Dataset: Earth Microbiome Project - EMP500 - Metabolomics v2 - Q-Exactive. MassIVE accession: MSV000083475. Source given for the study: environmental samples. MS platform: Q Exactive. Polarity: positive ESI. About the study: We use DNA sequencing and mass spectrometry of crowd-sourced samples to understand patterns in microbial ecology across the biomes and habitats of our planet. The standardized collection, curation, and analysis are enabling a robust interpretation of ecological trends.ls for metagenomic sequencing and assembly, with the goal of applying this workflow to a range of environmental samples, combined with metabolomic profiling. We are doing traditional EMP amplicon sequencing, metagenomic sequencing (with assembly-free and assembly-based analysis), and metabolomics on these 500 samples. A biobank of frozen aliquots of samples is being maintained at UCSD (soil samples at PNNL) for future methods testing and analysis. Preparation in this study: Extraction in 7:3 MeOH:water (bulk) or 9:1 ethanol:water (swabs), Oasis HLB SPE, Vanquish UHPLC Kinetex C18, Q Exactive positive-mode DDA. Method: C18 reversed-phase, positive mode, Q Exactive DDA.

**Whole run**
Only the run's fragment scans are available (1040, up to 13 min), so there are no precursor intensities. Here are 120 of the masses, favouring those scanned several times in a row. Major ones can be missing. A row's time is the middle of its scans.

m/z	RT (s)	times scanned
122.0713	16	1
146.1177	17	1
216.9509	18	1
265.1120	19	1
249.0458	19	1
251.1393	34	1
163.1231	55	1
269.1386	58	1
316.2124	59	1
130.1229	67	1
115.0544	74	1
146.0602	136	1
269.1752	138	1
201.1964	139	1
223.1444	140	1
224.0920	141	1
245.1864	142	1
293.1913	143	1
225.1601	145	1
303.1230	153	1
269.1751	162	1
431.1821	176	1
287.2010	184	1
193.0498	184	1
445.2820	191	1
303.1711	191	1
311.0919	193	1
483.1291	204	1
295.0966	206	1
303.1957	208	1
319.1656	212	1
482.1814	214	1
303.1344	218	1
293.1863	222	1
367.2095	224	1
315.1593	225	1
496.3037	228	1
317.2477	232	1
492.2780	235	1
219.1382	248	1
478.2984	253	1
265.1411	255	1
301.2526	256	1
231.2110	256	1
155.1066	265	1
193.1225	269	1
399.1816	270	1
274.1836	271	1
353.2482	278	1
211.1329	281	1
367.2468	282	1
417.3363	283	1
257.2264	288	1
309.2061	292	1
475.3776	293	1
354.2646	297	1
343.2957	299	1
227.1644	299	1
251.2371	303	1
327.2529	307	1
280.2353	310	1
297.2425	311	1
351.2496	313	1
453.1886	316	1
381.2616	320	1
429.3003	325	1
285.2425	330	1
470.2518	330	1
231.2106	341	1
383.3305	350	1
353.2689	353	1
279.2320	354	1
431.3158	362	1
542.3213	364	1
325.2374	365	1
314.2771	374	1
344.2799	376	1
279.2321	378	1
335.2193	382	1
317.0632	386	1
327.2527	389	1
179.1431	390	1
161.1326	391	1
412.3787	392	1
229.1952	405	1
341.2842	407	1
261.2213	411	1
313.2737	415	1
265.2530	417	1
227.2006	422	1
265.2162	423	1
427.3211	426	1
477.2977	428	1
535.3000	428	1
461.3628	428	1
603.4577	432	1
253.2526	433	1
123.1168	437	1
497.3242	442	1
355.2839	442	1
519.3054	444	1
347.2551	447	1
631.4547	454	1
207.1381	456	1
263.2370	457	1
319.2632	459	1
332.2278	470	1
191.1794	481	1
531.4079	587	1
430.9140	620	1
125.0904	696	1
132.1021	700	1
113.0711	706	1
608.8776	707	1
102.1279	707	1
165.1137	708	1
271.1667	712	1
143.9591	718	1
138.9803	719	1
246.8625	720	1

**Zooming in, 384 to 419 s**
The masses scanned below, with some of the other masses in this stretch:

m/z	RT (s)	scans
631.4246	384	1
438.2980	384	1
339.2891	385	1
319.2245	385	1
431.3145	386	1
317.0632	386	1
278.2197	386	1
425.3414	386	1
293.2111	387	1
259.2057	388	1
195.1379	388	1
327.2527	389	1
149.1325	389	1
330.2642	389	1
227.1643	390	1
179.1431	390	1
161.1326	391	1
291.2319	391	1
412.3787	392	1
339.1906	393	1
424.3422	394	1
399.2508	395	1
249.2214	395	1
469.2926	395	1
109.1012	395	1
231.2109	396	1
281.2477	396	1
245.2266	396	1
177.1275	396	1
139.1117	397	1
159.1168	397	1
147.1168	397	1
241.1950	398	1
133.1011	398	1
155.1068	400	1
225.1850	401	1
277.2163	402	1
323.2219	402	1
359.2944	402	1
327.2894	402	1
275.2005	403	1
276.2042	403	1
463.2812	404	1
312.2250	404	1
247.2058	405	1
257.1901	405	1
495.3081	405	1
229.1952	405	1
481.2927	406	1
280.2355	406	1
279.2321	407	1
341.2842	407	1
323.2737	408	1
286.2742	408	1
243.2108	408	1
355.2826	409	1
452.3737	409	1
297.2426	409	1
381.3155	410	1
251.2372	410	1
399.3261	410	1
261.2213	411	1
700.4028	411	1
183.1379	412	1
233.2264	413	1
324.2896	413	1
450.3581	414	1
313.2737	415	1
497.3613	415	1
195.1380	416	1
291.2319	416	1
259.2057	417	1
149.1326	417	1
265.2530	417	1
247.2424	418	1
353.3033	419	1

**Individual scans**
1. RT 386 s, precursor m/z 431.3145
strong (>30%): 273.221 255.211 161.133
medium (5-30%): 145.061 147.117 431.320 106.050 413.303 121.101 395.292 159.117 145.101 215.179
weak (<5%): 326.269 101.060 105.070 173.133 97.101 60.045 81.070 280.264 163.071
The ion is C27H43O4+. (p = 1.00).
Peak assignments:
  145.101 = C11H13+
  147.117 = C11H15+
  159.117 = C12H15+
  161.133 = C12H17+
  215.179 = C16H23+
  255.211 = C19H27+ (loss of C8H16O4)
  273.221 = C19H29O+ (loss of C8H14O3)
  431.320 = precursor
Candidates for C27H42O4 [M+H]+, with the chance of each:
  C=C1COC2(OC3CC4C5CCC6CC(O)CCC6(C)C5CCC4(C)C3C2C)C(O)C1 (in silico) 0.11
  other 0.89

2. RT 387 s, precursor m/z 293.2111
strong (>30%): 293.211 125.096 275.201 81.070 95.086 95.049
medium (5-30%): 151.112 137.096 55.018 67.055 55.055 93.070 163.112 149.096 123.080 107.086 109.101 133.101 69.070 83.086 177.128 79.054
The ion is C18H29O3+. (p = 1.00). Class: Fatty Acyls.
Peak assignments:
  55.018 = C3H3O+
  55.055 = C4H7+
  67.055 = C5H7+
  69.070 = C5H9+
  79.054 = C6H7+
  81.070 = C6H9+
  83.086 = C6H11+
  93.070 = C7H9+
  95.049 = C6H7O+ (loss of C12H22O2)
  95.086 = C7H11+ (loss of C11H18O3)
  107.086 = C8H11+ (loss of C10H18O3)
  109.101 = C8H13+ (loss of C10H16O3)
  123.080 = C8H11O+ (loss of C10H18O2)
  125.096 = C8H13O+ (loss of C10H16O2)
  133.101 = C10H13+ (loss of C8H16O3)
  137.096 = C9H13O+ (loss of C9H16O2)
  149.096 = C10H13O+ (loss of C8H16O2)
  151.112 = C10H15O+ (loss of C8H14O2)
  163.112 = C11H15O+ (loss of C7H14O2)
  177.128 = C12H17O+ (loss of C6H12O2)
  275.201 = C18H27O2+ (loss of H2O)
  293.211 = precursor

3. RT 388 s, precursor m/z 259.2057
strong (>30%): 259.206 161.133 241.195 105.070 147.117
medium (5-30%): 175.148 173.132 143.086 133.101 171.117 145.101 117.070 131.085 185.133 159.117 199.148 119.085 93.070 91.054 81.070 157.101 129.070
The ion is C18H27O+. (p = 1.00).
Peak assignments:
  81.070 = C6H9+ (loss of C12H18O)
  91.054 = C7H7+ (loss of C11H20O)
  93.070 = C7H9+ (loss of C11H18O)
  105.070 = C8H9+ (loss of C10H18O)
  117.070 = C9H9+ (loss of C9H18O)
  119.085 = C9H11+ (loss of C9H16O)
  129.070 = C10H9+ (loss of C8H18O)
  131.085 = C10H11+ (loss of C8H16O)
  133.101 = C10H13+ (loss of C8H14O)
  143.086 = C11H11+ (loss of C7H16O)
  145.101 = C11H13+ (loss of C7H14O)
  147.117 = C11H15+ (loss of C7H12O)
  157.101 = C12H13+ (loss of C6H14O)
  159.117 = C12H15+ (loss of C6H12O)
  161.133 = C12H17+ (loss of C6H10O)
  171.117 = C13H15+ (loss of C5H12O)
  173.132 = C13H17+ (loss of C5H10O)
  175.148 = C13H19+ (loss of C5H8O)
  185.133 = C14H17+ (loss of C4H10O)
  199.148 = C15H19+ (loss of C3H8O)
  241.195 = C18H25+ (loss of H2O)
  259.206 = precursor

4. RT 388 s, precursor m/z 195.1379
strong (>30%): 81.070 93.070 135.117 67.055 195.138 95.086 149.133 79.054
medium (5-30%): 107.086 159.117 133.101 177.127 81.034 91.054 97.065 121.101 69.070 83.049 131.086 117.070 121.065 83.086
The ion is C12H19O2+. (p = 1.00).
Peak assignments:
  67.055 = C5H7+ (loss of C7H12O2)
  69.070 = C5H9+ (loss of C7H10O2)
  79.054 = C6H7+ (loss of C6H12O2)
  81.034 = C5H5O+ (loss of C7H14O)
  81.070 = C6H9+ (loss of C6H10O2)
  83.049 = C5H7O+ (loss of C7H12O)
  83.086 = C6H11+ (loss of C6H8O2)
  91.054 = C7H7+ (loss of C5H12O2)
  93.070 = C7H9+ (loss of C5H10O2)
  95.086 = C7H11+ (loss of C5H8O2)
  97.065 = C6H9O+ (loss of C6H10O)
  107.086 = C8H11+ (loss of C4H8O2)
  117.070 = C9H9+
  121.065 = C8H9O+ (loss of C4H10O)
  131.086 = C10H11+
  133.101 = C10H13+ (loss of C2H6O2)
  135.117 = C10H15+ (loss of C2H4O2)
  149.133 = C11H17+ (loss of CH2O2)
  159.117 = C12H15+ (loss of 2 H2O)
  177.127 = C12H17O+ (loss of H2O)
  195.138 = precursor

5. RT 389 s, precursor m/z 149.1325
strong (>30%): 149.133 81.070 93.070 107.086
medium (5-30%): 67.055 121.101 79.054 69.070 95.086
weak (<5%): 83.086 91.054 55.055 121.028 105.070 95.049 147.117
The ion is C11H17+. (p = 1.00).
Peak assignments:
  55.055 = C4H7+ (loss of C7H10)
  67.055 = C5H7+ (loss of C6H10)
  69.070 = C5H9+ (loss of C6H8)
  79.054 = C6H7+ (loss of C5H10)
  81.070 = C6H9+ (loss of C5H8)
  83.086 = C6H11+ (loss of C5H6)
  91.054 = C7H7+ (loss of C4H10)
  93.070 = C7H9+ (loss of C4H8)
  95.086 = C7H11+ (loss of C4H6)
  107.086 = C8H11+ (loss of C3H6)
  149.133 = precursor

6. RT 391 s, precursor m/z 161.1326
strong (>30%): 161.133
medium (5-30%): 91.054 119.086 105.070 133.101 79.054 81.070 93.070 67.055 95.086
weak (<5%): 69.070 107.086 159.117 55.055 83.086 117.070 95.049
The ion is C12H17+. (p = 0.99).
Peak assignments:
  67.055 = C5H7+ (loss of C7H10)
  69.070 = C5H9+ (loss of C7H8)
  79.054 = C6H7+ (loss of C6H10)
  81.070 = C6H9+ (loss of C6H8)
  91.054 = C7H7+ (loss of C5H10)
  93.070 = C7H9+ (loss of C5H8)
  95.086 = C7H11+ (loss of C5H6)
  105.070 = C8H9+ (loss of C4H8)
  107.086 = C8H11+ (loss of C4H6)
  119.086 = C9H11+ (loss of C3H6)
  133.101 = C10H13+ (loss of C2H4)
  161.133 = precursor

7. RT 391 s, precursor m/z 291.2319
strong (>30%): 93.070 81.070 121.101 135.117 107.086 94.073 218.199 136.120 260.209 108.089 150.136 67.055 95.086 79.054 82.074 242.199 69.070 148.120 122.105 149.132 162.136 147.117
The ion is C19H31O2+. Possibly formed in the source. (p = 1.00).
Peak assignments:
  67.055 = C5H7+
  69.070 = C5H9+
  79.054 = C6H7+
  81.070 = C6H9+
  93.070 = C7H9+ (loss of C12H22O2)
  95.086 = C7H11+ (loss of C12H20O2)
  107.086 = C8H11+ (loss of C11H20O2)
  135.117 = C10H15+ (loss of C9H16O2)
  147.117 = C11H15+ (loss of C8H16O2)
  149.132 = C11H17+ (loss of C8H14O2)

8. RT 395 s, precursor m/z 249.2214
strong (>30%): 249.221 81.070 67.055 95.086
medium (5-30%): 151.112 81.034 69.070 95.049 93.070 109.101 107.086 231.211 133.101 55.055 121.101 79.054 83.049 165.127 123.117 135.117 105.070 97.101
The ion is C17H29O+. (p = 1.00).
Peak assignments:
  55.055 = C4H7+ (loss of C13H22O)
  67.055 = C5H7+ (loss of C12H22O)
  69.070 = C5H9+ (loss of C12H20O)
  79.054 = C6H7+ (loss of C11H22O)
  81.034 = C5H5O+ (loss of C12H24)
  81.070 = C6H9+ (loss of C11H20O)
  83.049 = C5H7O+ (loss of C12H22)
  93.070 = C7H9+ (loss of C10H20O)
  95.049 = C6H7O+ (loss of C11H22)
  95.086 = C7H11+ (loss of C10H18O)
  97.101 = C7H13+ (loss of C10H16O)
  105.070 = C8H9+ (loss of C9H20O)
  107.086 = C8H11+ (loss of C9H18O)
  109.101 = C8H13+ (loss of C9H16O)
  123.117 = C9H15+ (loss of C8H14O)
  133.101 = C10H13+ (loss of C7H16O)
  135.117 = C10H15+ (loss of C7H14O)
  151.112 = C10H15O+ (loss of C7H14)
  165.127 = C11H17O+ (loss of C6H12)
  231.211 = C17H27+ (loss of H2O)
  249.221 = precursor

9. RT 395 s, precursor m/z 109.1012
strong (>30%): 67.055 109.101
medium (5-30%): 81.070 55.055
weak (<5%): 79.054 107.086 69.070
The ion is C8H13+. Possibly formed in the source. (p = 1.00).
Peak assignments:
  55.055 = C4H7+ (loss of C4H6)
  67.055 = C5H7+ (loss of C3H6)
  79.054 = C6H7+ (loss of C2H6)
  81.070 = C6H9+ (loss of C2H4)
  109.101 = precursor

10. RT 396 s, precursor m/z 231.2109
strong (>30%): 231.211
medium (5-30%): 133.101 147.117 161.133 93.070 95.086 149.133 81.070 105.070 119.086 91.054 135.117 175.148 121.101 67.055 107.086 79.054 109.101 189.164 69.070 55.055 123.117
The ion is C17H27+. (p = 1.00).
Peak assignments:
  55.055 = C4H7+ (loss of C13H20)
  67.055 = C5H7+ (loss of C12H20)
  69.070 = C5H9+ (loss of C12H18)
  79.054 = C6H7+ (loss of C11H20)
  81.070 = C6H9+ (loss of C11H18)
  91.054 = C7H7+ (loss of C10H20)
  93.070 = C7H9+ (loss of C10H18)
  95.086 = C7H11+ (loss of C10H16)
  105.070 = C8H9+ (loss of C9H18)
  107.086 = C8H11+ (loss of C9H16)
  109.101 = C8H13+ (loss of C9H14)
  119.086 = C9H11+ (loss of C8H16)
  123.117 = C9H15+ (loss of C8H12)
  133.101 = C10H13+ (loss of C7H14)
  135.117 = C10H15+ (loss of C7H12)
  147.117 = C11H15+ (loss of C6H12)
  149.133 = C11H17+ (loss of C6H10)
  161.133 = C12H17+ (loss of C5H10)
  175.148 = C13H19+ (loss of C4H8)
  189.164 = C14H21+ (loss of C3H6)
  231.211 = precursor

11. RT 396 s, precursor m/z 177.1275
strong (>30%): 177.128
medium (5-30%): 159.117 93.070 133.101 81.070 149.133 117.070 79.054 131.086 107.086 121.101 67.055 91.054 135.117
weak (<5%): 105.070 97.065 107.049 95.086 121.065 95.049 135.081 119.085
The ion is C12H17O+. (p = 1.00).
Peak assignments:
  67.055 = C5H7+ (loss of C7H10O)
  79.054 = C6H7+ (loss of C6H10O)
  81.070 = C6H9+ (loss of C6H8O)
  91.054 = C7H7+ (loss of C5H10O)
  93.070 = C7H9+ (loss of C5H8O)
  95.049 = C6H7O+ (loss of C6H10)
  95.086 = C7H11+ (loss of C5H6O)
  97.065 = C6H9O+ (loss of C6H8)
  105.070 = C8H9+ (loss of C4H8O)
  107.049 = C7H7O+ (loss of C5H10)
  107.086 = C8H11+ (loss of C4H6O)
  117.070 = C9H9+ (loss of C3H8O)
  119.085 = C9H11+ (loss of C3H6O)
  121.065 = C8H9O+ (loss of C4H8)
  131.086 = C10H11+ (loss of C2H6O)
  133.101 = C10H13+ (loss of C2H4O)
  135.081 = C9H11O+ (loss of C3H6)
  135.117 = C10H15+ (loss of C2H2O)
  149.133 = C11H17+ (loss of CO)
  159.117 = C12H15+ (loss of H2O)
  177.128 = precursor

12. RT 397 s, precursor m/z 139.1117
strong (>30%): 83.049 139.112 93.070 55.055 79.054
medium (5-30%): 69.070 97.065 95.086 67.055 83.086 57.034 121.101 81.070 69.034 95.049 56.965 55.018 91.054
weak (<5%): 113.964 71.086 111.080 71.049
The ion is C9H15O+. (p = 1.00).
Peak assignments:
  55.018 = C3H3O+ (loss of C6H12)
  55.055 = C4H7+ (loss of C5H8O)
  57.034 = C3H5O+ (loss of C6H10)
  67.055 = C5H7+ (loss of C4H8O)
  69.034 = C4H5O+ (loss of C5H10)
  69.070 = C5H9+ (loss of C4H6O)
  71.086 = C5H11+ (loss of C4H4O)
  79.054 = C6H7+ (loss of C3H8O)
  81.070 = C6H9+ (loss of C3H6O)
  83.049 = C5H7O+ (loss of C4H8)
  83.086 = C6H11+ (loss of C3H4O)
  91.054 = C7H7+
  93.070 = C7H9+ (loss of C2H6O)
  95.049 = C6H7O+ (loss of C3H8)
  95.086 = C7H11+ (loss of C2H4O)
  97.065 = C6H9O+ (loss of C3H6)
  111.080 = C7H11O+ (loss of C2H4)
  139.112 = precursor

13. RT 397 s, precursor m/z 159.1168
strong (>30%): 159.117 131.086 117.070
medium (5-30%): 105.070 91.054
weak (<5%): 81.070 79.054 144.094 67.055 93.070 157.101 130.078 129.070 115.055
The ion is C12H15+. (p = 1.00).
Peak assignments:
  67.055 = C5H7+ (loss of C7H8)
  79.054 = C6H7+ (loss of C6H8)
  81.070 = C6H9+ (loss of C6H6)
  91.054 = C7H7+ (loss of C5H8)
  93.070 = C7H9+ (loss of C5H6)
  105.070 = C8H9+ (loss of C4H6)
  117.070 = C9H9+ (loss of C3H6)
  131.086 = C10H11+ (loss of C2H4)
  159.117 = precursor

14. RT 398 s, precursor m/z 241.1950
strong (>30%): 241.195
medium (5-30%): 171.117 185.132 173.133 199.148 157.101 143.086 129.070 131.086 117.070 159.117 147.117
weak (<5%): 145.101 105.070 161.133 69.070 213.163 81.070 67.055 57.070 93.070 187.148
The ion is C18H25+. (p = 0.99).
Peak assignments:
  57.070 = C4H9+ (loss of C14H16)
  67.055 = C5H7+ (loss of C13H18)
  69.070 = C5H9+ (loss of C13H16)
  81.070 = C6H9+ (loss of C12H16)
  93.070 = C7H9+ (loss of C11H16)
  105.070 = C8H9+ (loss of C10H16)
  117.070 = C9H9+ (loss of C9H16)
  129.070 = C10H9+ (loss of C8H16)
  131.086 = C10H11+ (loss of C8H14)
  143.086 = C11H11+ (loss of C7H14)
  145.101 = C11H13+ (loss of C7H12)
  147.117 = C11H15+ (loss of C7H10)
  157.101 = C12H13+ (loss of C6H12)
  159.117 = C12H15+ (loss of C6H10)
  161.133 = C12H17+ (loss of C6H8)
  171.117 = C13H15+ (loss of C5H10)
  173.133 = C13H17+ (loss of C5H8)
  185.132 = C14H17+ (loss of C4H8)
  187.148 = C14H19+ (loss of C4H6)
  199.148 = C15H19+ (loss of C3H6)
  213.163 = C16H21+ (loss of C2H4)
  241.195 = precursor

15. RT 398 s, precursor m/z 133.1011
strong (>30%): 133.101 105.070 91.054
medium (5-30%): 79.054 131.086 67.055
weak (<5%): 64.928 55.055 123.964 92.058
The ion is C10H13+. (p = 1.00).
Peak assignments:
  67.055 = C5H7+ (loss of C5H6)
  79.054 = C6H7+ (loss of C4H6)
  91.054 = C7H7+ (loss of C3H6)
  105.070 = C8H9+ (loss of C2H4)
  133.101 = precursor

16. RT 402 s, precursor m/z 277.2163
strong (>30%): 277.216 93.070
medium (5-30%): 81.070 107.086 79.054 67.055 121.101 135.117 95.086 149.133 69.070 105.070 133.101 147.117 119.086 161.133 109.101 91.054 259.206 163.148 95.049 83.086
The ion is C18H29O2+. (p = 1.00).
Peak assignments:
  67.055 = C5H7+
  69.070 = C5H9+
  79.054 = C6H7+ (loss of C12H22O2)
  81.070 = C6H9+ (loss of C12H20O2)
  83.086 = C6H11+ (loss of C12H18O2)
  91.054 = C7H7+ (loss of C11H22O2)
  93.070 = C7H9+ (loss of C11H20O2)
  95.049 = C6H7O+ (loss of C12H22O)
  95.086 = C7H11+ (loss of C11H18O2)
  105.070 = C8H9+ (loss of C10H20O2)
  107.086 = C8H11+ (loss of C10H18O2)
  109.101 = C8H13+ (loss of C10H16O2)
  119.086 = C9H11+ (loss of C9H18O2)
  133.101 = C10H13+ (loss of C8H16O2)
  135.117 = C10H15+ (loss of C8H14O2)
  147.117 = C11H15+ (loss of C7H14O2)
  149.133 = C11H17+ (loss of C7H12O2)
  161.133 = C12H17+ (loss of C6H12O2)
  163.148 = C12H19+ (loss of C6H10O2)
  259.206 = C18H27O+ (loss of H2O)
  277.216 = precursor

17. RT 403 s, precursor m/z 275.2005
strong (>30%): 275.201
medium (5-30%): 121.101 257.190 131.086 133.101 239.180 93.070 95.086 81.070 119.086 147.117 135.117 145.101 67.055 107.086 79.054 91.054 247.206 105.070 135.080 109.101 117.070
The ion is C18H27O2+. (p = 1.00).
Peak assignments:
  67.055 = C5H7+
  79.054 = C6H7+ (loss of C12H20O2)
  81.070 = C6H9+ (loss of C12H18O2)
  91.054 = C7H7+ (loss of C11H20O2)
  93.070 = C7H9+ (loss of C11H18O2)
  95.086 = C7H11+ (loss of C11H16O2)
  105.070 = C8H9+ (loss of C10H18O2)
  107.086 = C8H11+ (loss of C10H16O2)
  109.101 = C8H13+ (loss of C10H14O2)
  117.070 = C9H9+ (loss of C9H18O2)
  119.086 = C9H11+ (loss of C9H16O2)
  131.086 = C10H11+ (loss of C8H16O2)
  133.101 = C10H13+ (loss of C8H14O2)
  135.080 = C9H11O+ (loss of C9H16O)
  135.117 = C10H15+ (loss of C8H12O2)
  145.101 = C11H13+ (loss of C7H14O2)
  147.117 = C11H15+ (loss of C7H12O2)
  239.180 = C18H23+ (loss of 2 H2O)
  247.206 = C17H27O+ (loss of CO)
  257.190 = C18H25O+ (loss of H2O)
  275.201 = precursor

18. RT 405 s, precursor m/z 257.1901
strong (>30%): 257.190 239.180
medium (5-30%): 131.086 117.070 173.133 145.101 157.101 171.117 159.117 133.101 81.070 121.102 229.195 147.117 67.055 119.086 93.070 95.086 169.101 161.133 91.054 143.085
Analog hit: Androsterone | CC12CCC3C(CCC4CC(O)CCC43C)C1CCC2=O | [M+H-H2O]+ | delta -16.0313 | -CH4. That gives C18H25O+. Treat the relationship as a lead only.
Peak assignments:
  67.055 = C5H7+ (loss of C13H18O)
  81.070 = C6H9+ (loss of C12H16O)
  91.054 = C7H7+ (loss of C11H18O)
  93.070 = C7H9+ (loss of C11H16O)
  95.086 = C7H11+ (loss of C11H14O)
  117.070 = C9H9+ (loss of C9H16O)
  119.086 = C9H11+ (loss of C9H14O)
  131.086 = C10H11+ (loss of C8H14O)
  133.101 = C10H13+ (loss of C8H12O)
  143.085 = C11H11+ (loss of C7H14O)
  145.101 = C11H13+ (loss of C7H12O)
  147.117 = C11H15+ (loss of C7H10O)
  157.101 = C12H13+ (loss of C6H12O)
  159.117 = C12H15+ (loss of C6H10O)
  161.133 = C12H17+ (loss of C6H8O)
  169.101 = C13H13+ (loss of C5H12O)
  171.117 = C13H15+ (loss of C5H10O)
  173.133 = C13H17+ (loss of C5H8O)
  239.180 = C18H23+ (loss of H2O)
  257.190 = precursor

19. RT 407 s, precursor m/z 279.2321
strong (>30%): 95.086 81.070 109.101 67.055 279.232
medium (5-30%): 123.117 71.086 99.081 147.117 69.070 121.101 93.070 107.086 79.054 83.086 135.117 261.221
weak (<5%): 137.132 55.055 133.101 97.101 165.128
The ion is C18H31O2+. (p = 1.00). Class: Fatty Acyls. Possibly formed in the source.
Peak assignments:
  67.055 = C5H7+
  69.070 = C5H9+
  71.086 = C5H11+
  79.054 = C6H7+
  81.070 = C6H9+ (loss of C12H22O2)
  83.086 = C6H11+ (loss of C12H20O2)
  93.070 = C7H9+ (loss of C11H22O2)
  95.086 = C7H11+ (loss of C11H20O2)
  99.081 = C6H11O+ (loss of C12H20O)
  107.086 = C8H11+ (loss of C10H20O2)
  109.101 = C8H13+ (loss of C10H18O2)
  123.117 = C9H15+ (loss of C9H16O2)
  135.117 = C10H15+ (loss of C8H16O2)
  137.132 = C10H17+ (loss of C8H14O2)
  147.117 = C11H15+ (loss of C7H16O2)
  261.221 = C18H29O+ (loss of H2O)
  279.232 = precursor

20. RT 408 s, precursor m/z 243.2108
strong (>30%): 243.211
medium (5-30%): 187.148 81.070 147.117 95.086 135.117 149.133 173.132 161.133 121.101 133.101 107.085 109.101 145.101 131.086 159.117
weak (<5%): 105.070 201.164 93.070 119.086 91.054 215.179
The ion is C18H27+. (p = 1.00).
Peak assignments:
  81.070 = C6H9+ (loss of C12H18)
  91.054 = C7H7+ (loss of C11H20)
  93.070 = C7H9+ (loss of C11H18)
  95.086 = C7H11+ (loss of C11H16)
  105.070 = C8H9+ (loss of C10H18)
  107.085 = C8H11+ (loss of C10H16)
  109.101 = C8H13+ (loss of C10H14)
  119.086 = C9H11+ (loss of C9H16)
  131.086 = C10H11+ (loss of C8H16)
  133.101 = C10H13+ (loss of C8H14)
  135.117 = C10H15+ (loss of C8H12)
  145.101 = C11H13+ (loss of C7H14)
  147.117 = C11H15+ (loss of C7H12)
  149.133 = C11H17+ (loss of C7H10)
  159.117 = C12H15+ (loss of C6H12)
  161.133 = C12H17+ (loss of C6H10)
  173.132 = C13H17+ (loss of C5H10)
  187.148 = C14H19+ (loss of C4H8)
  201.164 = C15H21+ (loss of C3H6)
  215.179 = C16H23+ (loss of C2H4)
  243.211 = precursor

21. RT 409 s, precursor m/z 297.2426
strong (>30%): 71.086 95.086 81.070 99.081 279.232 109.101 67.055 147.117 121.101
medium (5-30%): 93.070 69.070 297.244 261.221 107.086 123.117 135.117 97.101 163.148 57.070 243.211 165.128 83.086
The ion is C18H33O3+. (p = 1.00).
Peak assignments:
  57.070 = C4H9+
  67.055 = C5H7+
  69.070 = C5H9+
  71.086 = C5H11+
  81.070 = C6H9+
  83.086 = C6H11+
  93.070 = C7H9+
  95.086 = C7H11+
  97.101 = C7H13+
  99.081 = C6H11O+ (loss of C12H22O2)
  107.086 = C8H11+ (loss of C10H22O3)
  109.101 = C8H13+ (loss of C10H20O3)
  123.117 = C9H15+ (loss of C9H18O3)
  135.117 = C10H15+ (loss of C8H18O3)
  147.117 = C11H15+
  163.148 = C12H19+ (loss of C6H14O3)
  165.128 = C11H17O+ (loss of C7H16O2)
  243.211 = C18H27+ (loss of 3 H2O)
  261.221 = C18H29O+ (loss of 2 H2O)
  279.232 = C18H31O2+ (loss of H2O)
  297.244 = precursor

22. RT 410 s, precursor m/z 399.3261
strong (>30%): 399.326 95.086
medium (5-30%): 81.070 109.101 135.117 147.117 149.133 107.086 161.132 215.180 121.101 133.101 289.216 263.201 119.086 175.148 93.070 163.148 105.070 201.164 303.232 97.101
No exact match. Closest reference: ChenoDeoxyCholic acid, CC(CCC(=O)O)C1CCC2C3C(O)CC4CC(O)CCC4(C)C3CCC12C ([M+H-2H2O]+ 357.2788), shifted by +42.0470 (+C3H6). Ion formula C27H43O2+.
Peak assignments:
  81.070 = C6H9+
  93.070 = C7H9+
  95.086 = C7H11+
  97.101 = C7H13+
  105.070 = C8H9+
  107.086 = C8H11+
  109.101 = C8H13+
  119.086 = C9H11+
  133.101 = C10H13+
  135.117 = C10H15+
  147.117 = C11H15+
  149.133 = C11H17+
  161.132 = C12H17+
  163.148 = C12H19+
  175.148 = C13H19+
  201.164 = C15H21+ (loss of C12H22O2)
  215.180 = C16H23+ (loss of C11H20O2)
  263.201 = C17H27O2+ (loss of C10H16)
  289.216 = C19H29O2+ (loss of C8H14)
  303.232 = C20H31O2+ (loss of C7H12)
  399.326 = precursor

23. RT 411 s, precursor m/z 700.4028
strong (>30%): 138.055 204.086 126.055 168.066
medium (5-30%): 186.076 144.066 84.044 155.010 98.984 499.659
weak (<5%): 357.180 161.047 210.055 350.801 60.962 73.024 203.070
Low-mass fragments fit 168.066 C8H10NO3+, 144.066 C6H10NO3+, 138.055 C7H8NO2+, 126.055 C6H8NO2+, 84.044 C4H6NO+. Commonly read as 84.044 (glutamate or glutamine fragment), though other structures fit. Tentative formulas, best first: C37H59NNaO10+, score 0.48.

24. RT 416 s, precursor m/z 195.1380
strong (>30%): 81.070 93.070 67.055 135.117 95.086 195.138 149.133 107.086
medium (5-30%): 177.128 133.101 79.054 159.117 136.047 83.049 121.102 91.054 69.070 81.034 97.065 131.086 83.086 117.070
The ion is C12H19O2+. (p = 1.00).
Peak assignments:
  67.055 = C5H7+ (loss of C7H12O2)
  69.070 = C5H9+ (loss of C7H10O2)
  79.054 = C6H7+ (loss of C6H12O2)
  81.034 = C5H5O+ (loss of C7H14O)
  81.070 = C6H9+ (loss of C6H10O2)
  83.049 = C5H7O+ (loss of C7H12O)
  83.086 = C6H11+ (loss of C6H8O2)
  91.054 = C7H7+ (loss of C5H12O2)
  93.070 = C7H9+ (loss of C5H10O2)
  95.086 = C7H11+ (loss of C5H8O2)
  97.065 = C6H9O+ (loss of C6H10O)
  107.086 = C8H11+ (loss of C4H8O2)
  117.070 = C9H9+
  131.086 = C10H11+
  133.101 = C10H13+ (loss of C2H6O2)
  135.117 = C10H15+ (loss of C2H4O2)
  149.133 = C11H17+ (loss of CH2O2)
  159.117 = C12H15+ (loss of 2 H2O)
  177.128 = C12H17O+ (loss of H2O)
  195.138 = precursor

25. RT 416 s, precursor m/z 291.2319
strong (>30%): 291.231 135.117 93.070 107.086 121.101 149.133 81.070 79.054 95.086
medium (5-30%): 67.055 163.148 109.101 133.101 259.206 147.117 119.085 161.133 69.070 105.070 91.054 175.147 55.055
The ion is C19H31O2+. (p = 1.00).
Peak assignments:
  55.055 = C4H7+
  67.055 = C5H7+
  69.070 = C5H9+
  79.054 = C6H7+
  81.070 = C6H9+
  91.054 = C7H7+
  93.070 = C7H9+ (loss of C12H22O2)
  95.086 = C7H11+ (loss of C12H20O2)
  105.070 = C8H9+ (loss of C11H22O2)
  107.086 = C8H11+ (loss of C11H20O2)
  109.101 = C8H13+ (loss of C11H18O2)
  119.085 = C9H11+ (loss of C10H20O2)
  133.101 = C10H13+ (loss of C9H18O2)
  135.117 = C10H15+ (loss of C9H16O2)
  147.117 = C11H15+ (loss of C8H16O2)
  149.133 = C11H17+ (loss of C8H14O2)
  161.133 = C12H17+ (loss of C7H14O2)
  163.148 = C12H19+ (loss of C7H12O2)
  175.147 = C13H19+ (loss of C6H12O2)
  259.206 = C18H27O+ (loss of CH4O)
  291.231 = precursor

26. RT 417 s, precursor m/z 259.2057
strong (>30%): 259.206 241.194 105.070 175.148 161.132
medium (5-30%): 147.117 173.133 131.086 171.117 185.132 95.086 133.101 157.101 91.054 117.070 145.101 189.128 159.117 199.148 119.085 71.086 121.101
The ion is C18H27O+. (p = 1.00). Class: Fatty Acyls.
Peak assignments:
  71.086 = C5H11+ (loss of C13H16O)
  91.054 = C7H7+ (loss of C11H20O)
  95.086 = C7H11+ (loss of C11H16O)
  105.070 = C8H9+ (loss of C10H18O)
  117.070 = C9H9+ (loss of C9H18O)
  119.085 = C9H11+ (loss of C9H16O)
  131.086 = C10H11+ (loss of C8H16O)
  133.101 = C10H13+ (loss of C8H14O)
  145.101 = C11H13+ (loss of C7H14O)
  147.117 = C11H15+ (loss of C7H12O)
  157.101 = C12H13+ (loss of C6H14O)
  159.117 = C12H15+ (loss of C6H12O)
  161.132 = C12H17+ (loss of C6H10O)
  171.117 = C13H15+ (loss of C5H12O)
  173.133 = C13H17+ (loss of C5H10O)
  175.148 = C13H19+ (loss of C5H8O)
  185.132 = C14H17+ (loss of C4H10O)
  189.128 = C13H17O+ (loss of C5H10)
  199.148 = C15H19+ (loss of C3H8O)
  241.194 = C18H25+ (loss of H2O)
  259.206 = precursor

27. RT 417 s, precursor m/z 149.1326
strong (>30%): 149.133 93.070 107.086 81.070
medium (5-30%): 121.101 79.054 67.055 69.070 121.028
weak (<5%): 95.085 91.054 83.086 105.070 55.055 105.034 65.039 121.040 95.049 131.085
The ion is C11H17+. Possibly formed in the source. (p = 1.00).
Peak assignments:
  55.055 = C4H7+ (loss of C7H10)
  67.055 = C5H7+ (loss of C6H10)
  69.070 = C5H9+ (loss of C6H8)
  79.054 = C6H7+ (loss of C5H10)
  81.070 = C6H9+ (loss of C5H8)
  83.086 = C6H11+ (loss of C5H6)
  91.054 = C7H7+ (loss of C4H10)
  93.070 = C7H9+ (loss of C4H8)
  95.085 = C7H11+ (loss of C4H6)
  105.070 = C8H9+ (loss of C3H8)
  107.086 = C8H11+ (loss of C3H6)
  149.133 = precursor

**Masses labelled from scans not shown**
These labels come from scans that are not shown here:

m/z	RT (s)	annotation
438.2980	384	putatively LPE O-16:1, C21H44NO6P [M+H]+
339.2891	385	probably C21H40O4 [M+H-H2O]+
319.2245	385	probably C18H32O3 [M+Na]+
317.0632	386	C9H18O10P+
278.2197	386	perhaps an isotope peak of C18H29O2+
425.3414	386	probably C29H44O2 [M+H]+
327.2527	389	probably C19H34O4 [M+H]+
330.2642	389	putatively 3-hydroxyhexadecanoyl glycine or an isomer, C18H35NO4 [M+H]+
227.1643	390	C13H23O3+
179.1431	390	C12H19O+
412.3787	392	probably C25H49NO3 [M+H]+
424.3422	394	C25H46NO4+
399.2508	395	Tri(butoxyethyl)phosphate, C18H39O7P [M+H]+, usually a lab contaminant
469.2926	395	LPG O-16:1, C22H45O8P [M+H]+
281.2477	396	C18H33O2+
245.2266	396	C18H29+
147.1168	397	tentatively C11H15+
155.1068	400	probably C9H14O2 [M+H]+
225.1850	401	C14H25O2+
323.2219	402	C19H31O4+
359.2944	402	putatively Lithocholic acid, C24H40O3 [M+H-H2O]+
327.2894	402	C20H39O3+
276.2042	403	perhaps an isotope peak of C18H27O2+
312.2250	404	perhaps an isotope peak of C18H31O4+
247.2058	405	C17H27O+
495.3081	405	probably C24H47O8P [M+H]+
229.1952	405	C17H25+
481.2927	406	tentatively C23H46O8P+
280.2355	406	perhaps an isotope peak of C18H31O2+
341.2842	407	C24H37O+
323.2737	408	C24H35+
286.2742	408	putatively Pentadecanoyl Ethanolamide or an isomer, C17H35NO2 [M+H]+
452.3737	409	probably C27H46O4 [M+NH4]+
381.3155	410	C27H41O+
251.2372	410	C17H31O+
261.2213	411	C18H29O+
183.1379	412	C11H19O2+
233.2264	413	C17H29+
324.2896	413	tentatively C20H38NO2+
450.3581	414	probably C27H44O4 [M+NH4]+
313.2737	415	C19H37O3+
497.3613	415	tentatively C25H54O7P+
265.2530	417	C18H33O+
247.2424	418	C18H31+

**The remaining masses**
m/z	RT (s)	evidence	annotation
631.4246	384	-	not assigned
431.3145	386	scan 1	C27H43O4+
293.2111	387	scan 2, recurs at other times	C18H29O3+ (perhaps background, or a peak's tail)
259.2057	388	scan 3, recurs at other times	C18H27O+ (perhaps background, or a peak's tail)
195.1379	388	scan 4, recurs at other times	C12H19O2+ (perhaps background, or a peak's tail)
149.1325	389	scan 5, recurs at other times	C11H17+ (perhaps background, or a peak's tail)
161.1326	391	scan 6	C12H17+
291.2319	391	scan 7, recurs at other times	C19H31O2+ (perhaps background, or a peak's tail)
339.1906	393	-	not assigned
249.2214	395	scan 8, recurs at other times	C17H29O+ (perhaps background, or a peak's tail)
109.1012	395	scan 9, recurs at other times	C8H13+ (perhaps background, or a peak's tail)
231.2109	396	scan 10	C17H27+
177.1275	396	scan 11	C12H17O+
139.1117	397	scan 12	C9H15O+
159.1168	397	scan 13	C12H15+
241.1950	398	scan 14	C18H25+
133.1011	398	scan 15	C10H13+
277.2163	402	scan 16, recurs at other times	C18H29O2+ (perhaps background, or a peak's tail)
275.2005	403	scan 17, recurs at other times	C18H27O2+ (perhaps background, or a peak's tail)
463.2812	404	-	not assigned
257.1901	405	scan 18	C18H25O+
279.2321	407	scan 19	C18H31O2+
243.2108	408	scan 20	C18H27+
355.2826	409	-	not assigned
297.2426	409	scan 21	C18H33O3+
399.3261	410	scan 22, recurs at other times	C27H43O2+ (perhaps background, or a peak's tail)
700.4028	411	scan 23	not assigned
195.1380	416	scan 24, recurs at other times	C12H19O2+ (perhaps background, or a peak's tail)
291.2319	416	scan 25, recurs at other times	C19H31O2+ (perhaps background, or a peak's tail)
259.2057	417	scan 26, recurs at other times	C18H27O+ (perhaps background, or a peak's tail)
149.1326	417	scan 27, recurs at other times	C11H17+ (perhaps background, or a peak's tail)
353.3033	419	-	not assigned